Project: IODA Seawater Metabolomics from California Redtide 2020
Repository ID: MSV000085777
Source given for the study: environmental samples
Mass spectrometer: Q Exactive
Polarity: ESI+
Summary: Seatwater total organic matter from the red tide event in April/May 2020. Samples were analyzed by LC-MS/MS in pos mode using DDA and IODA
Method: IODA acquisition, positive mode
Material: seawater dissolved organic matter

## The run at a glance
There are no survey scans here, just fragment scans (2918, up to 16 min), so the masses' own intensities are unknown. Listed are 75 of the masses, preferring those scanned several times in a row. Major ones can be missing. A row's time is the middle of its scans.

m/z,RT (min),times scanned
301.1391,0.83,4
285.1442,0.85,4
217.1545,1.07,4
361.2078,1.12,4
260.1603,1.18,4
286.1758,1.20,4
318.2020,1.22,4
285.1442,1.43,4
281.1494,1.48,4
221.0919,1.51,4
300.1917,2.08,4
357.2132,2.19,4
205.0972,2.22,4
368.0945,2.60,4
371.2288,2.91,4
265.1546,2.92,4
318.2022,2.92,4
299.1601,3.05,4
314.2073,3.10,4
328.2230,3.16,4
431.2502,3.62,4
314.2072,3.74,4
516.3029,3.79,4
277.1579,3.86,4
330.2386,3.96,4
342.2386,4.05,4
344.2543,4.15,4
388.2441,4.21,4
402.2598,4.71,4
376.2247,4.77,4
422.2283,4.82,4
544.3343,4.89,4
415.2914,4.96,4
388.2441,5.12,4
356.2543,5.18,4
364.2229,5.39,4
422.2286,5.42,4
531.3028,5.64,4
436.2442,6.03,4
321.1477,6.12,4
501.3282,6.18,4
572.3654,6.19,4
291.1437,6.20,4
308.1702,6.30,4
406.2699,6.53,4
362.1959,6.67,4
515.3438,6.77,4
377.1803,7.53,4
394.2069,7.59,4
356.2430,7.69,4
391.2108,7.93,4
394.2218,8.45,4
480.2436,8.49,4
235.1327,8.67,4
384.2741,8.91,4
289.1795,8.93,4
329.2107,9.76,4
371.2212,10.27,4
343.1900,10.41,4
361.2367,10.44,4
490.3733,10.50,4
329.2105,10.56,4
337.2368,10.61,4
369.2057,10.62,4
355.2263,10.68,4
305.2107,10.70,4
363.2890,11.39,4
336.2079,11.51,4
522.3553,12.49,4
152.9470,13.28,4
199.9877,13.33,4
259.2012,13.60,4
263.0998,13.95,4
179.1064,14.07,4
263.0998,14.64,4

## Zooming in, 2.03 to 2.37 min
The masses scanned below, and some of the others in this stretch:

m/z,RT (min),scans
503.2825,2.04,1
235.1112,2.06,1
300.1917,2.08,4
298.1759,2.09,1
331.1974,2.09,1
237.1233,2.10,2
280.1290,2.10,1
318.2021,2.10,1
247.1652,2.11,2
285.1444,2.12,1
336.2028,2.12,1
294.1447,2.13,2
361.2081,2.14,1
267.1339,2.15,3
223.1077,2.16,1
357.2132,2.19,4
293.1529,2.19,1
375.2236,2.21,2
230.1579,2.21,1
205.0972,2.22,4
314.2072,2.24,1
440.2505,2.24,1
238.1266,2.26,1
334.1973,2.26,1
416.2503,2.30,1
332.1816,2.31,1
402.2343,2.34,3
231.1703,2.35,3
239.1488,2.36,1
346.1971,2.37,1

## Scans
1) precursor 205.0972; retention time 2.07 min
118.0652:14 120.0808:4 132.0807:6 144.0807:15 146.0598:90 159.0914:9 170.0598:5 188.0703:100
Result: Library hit: Tryptophan; C11H12N2O2; [M+H]+; NC(Cc1c[nH]c2ccccc12)C(=O)O. The spectrum does not separate it from O=C(O)CNCc1c[nH]c2ccccc12.

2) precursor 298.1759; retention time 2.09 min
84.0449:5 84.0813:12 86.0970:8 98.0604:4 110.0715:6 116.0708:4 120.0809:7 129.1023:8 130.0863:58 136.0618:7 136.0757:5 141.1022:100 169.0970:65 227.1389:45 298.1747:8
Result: Ion C14H24N3O4+, likely [M+H]+ of C14H23N3O4; structure open.

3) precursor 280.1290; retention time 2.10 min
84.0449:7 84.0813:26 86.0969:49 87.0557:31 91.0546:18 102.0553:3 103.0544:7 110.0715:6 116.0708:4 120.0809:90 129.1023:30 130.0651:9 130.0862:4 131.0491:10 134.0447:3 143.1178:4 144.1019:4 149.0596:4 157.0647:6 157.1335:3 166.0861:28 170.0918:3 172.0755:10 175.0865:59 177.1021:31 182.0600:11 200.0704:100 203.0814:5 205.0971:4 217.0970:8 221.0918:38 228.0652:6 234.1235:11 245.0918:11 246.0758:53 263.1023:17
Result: asparaginyl-phenylalanine, C13H17N3O4, [M+H]+, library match (level 2). SMILES NC(=O)CC(N)C(=O)NC(Cc1ccccc1)C(=O)O

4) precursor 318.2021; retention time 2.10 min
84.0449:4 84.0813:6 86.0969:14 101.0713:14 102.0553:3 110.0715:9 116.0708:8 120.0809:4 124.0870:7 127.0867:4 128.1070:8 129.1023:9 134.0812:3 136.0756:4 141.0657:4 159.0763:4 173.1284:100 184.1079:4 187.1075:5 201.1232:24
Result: Ion C14H28N3O5+, likely [M+H]+ of C14H27N3O5; structure open.

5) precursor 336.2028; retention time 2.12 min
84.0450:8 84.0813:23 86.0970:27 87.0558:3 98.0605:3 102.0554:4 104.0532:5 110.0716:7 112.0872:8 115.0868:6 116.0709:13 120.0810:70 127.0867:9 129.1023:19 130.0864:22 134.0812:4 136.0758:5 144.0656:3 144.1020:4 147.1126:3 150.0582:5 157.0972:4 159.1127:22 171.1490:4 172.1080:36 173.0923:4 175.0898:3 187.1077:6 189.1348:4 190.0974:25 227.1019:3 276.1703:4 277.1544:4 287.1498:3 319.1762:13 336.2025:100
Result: Ion C16H26N5O3+, likely [M+H]+ of C16H25N5O3; structure open.

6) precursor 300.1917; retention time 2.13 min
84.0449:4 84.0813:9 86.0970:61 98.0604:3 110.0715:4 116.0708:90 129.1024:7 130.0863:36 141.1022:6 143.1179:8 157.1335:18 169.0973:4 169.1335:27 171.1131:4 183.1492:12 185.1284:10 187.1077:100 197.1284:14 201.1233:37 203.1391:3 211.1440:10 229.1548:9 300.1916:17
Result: Ion C14H26N3O4+, likely [M+H]+ of C14H25N3O4; structure open.

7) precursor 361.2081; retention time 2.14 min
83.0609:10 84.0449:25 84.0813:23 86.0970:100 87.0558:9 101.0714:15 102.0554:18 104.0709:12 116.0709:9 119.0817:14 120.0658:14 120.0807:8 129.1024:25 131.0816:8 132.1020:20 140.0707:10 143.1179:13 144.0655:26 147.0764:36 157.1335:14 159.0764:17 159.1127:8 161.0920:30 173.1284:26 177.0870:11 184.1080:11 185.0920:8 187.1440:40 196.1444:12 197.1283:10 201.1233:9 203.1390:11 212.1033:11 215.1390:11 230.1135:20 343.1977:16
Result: Ion C15H29N4O6+, likely [M+H]+ of C15H28N4O6; structure open.

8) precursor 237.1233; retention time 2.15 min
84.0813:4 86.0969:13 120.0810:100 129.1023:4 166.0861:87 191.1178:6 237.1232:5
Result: Ion C12H17N2O3+, likely [M+H]+ of C12H16N2O3; structure open.
Candidates for C12H16N2O3 [M+H]+, with the chance of each:
Ala-phe, CC(N)C(=O)NC(Cc1ccccc1)C(=O)O (0.31)
not listed (0.69)

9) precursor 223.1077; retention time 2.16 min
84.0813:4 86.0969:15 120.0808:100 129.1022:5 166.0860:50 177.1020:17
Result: Neutral formula C11H14N2O3 ([M+H]+); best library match Glycyl-L-phenylalanine, SMILES c1(CC(NC(=O)CN)C(=O)O)ccccc1.

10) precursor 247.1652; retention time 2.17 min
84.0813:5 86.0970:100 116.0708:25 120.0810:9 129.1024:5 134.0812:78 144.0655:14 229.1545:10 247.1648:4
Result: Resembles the [M+H]+ spectrum of Leu-Glu (CC(C)CC(N)C(=O)NC(CCC(=O)O)C(=O)O, m/z 261.1445); the precursor differs by +H2 -O. 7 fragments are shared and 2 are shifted. Likely C11H22N2O4, observed as [M+H]+. Probably a carbonyl reduced to CH2; the site is not known. The formula is firmer than the structure.

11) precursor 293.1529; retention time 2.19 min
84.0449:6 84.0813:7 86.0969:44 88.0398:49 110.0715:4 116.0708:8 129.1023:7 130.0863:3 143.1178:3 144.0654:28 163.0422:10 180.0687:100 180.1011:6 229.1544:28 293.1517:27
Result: Ion C12H25N2O4S+, likely [M+H]+ of C12H24N2O4S; structure open.

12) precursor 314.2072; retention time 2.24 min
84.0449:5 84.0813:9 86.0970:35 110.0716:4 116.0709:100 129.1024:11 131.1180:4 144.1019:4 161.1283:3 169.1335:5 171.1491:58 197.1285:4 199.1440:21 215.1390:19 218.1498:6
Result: Ion C15H28N3O4+, likely [M+H]+ of C15H27N3O4; structure open.

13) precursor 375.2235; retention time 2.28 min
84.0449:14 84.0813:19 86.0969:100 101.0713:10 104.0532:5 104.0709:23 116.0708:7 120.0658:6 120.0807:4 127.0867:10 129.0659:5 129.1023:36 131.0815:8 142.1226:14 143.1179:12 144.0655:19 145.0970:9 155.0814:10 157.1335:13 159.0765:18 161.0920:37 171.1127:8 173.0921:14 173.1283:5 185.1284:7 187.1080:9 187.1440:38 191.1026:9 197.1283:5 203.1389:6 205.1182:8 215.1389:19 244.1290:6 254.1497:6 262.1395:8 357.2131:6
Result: Ion C16H31N4O6+, likely [M+H]+ of C16H30N4O6; structure open.

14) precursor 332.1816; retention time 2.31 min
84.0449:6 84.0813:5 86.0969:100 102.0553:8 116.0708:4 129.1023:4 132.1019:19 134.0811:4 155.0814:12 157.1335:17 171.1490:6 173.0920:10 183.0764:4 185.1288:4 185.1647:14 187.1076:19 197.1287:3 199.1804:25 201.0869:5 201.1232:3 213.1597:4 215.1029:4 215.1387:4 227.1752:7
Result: Ion C14H26N3O6+, likely [M+H]+ of C14H25N3O6; structure open.

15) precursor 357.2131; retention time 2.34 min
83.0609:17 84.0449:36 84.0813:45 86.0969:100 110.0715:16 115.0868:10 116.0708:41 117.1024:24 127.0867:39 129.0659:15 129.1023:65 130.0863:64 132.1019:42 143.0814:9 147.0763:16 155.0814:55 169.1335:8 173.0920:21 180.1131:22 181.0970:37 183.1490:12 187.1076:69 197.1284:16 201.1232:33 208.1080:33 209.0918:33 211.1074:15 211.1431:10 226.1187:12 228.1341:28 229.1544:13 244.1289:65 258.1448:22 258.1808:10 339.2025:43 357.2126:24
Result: Appears at about the same time as scan 13, and together they fit one molecule, C16H30N4O6, as [M+H]+ there and [M+H-H2O]+ here. So this ion is probably C16H29N4O5+.
Candidates for C16H28N4O5 [M+H]+, with the chance of each:
Gln-Pro-Ile, CCC(C)C(NC(=O)C1CCCN1C(=O)C(N)CCC(N)=O)C(=O)O (0.10)
not listed (0.90)

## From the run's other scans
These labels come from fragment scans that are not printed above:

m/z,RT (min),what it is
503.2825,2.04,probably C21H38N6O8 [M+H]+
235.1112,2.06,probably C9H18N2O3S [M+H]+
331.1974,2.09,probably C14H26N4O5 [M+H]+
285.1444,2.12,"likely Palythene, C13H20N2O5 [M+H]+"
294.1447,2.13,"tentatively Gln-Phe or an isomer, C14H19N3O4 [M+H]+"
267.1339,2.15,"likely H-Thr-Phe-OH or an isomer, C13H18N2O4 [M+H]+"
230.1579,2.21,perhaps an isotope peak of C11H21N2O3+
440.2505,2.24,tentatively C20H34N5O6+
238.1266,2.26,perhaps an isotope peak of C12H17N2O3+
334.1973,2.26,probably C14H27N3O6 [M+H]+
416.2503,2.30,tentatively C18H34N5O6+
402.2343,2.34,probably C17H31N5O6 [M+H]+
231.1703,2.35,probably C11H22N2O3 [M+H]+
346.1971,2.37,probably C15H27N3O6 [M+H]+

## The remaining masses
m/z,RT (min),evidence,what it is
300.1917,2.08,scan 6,probably C14H25N3O4 [M+H]+
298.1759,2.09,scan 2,probably C14H23N3O4 [M+H]+
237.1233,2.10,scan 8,probably C12H16N2O3 [M+H]+
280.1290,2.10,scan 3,"putatively asparaginyl-phenylalanine, C13H17N3O4 [M+H]+"
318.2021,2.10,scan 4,probably C14H27N3O5 [M+H]+
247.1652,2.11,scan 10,probably C11H22N2O4 [M+H]+
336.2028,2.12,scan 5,probably C16H25N5O3 [M+H]+
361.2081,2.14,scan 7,probably C15H28N4O6 [M+H]+
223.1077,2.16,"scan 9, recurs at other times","putatively Glycyl-L-phenylalanine, C11H14N2O3 [M+H]+ (perhaps background, or a peak's tail)"
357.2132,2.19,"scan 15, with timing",probably [M+H-H2O]+ of the molecule that gives 375.2236 (C16H30N4O6)
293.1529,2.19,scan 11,probably C12H24N2O4S [M+H]+
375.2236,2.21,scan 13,probably C16H30N4O6 [M+H]+
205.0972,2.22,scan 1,"putatively Tryptophan or an isomer, C11H12N2O2 [M+H]+"
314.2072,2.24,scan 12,probably C15H27N3O4 [M+H]+
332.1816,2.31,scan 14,probably C14H25N3O6 [M+H]+
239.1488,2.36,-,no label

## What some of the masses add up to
- At 2.21 min, 2 masses probably come from one molecule, C16H30N4O6: 375.2236 [M+H]+ and 357.2132 [M+H-H2O]+.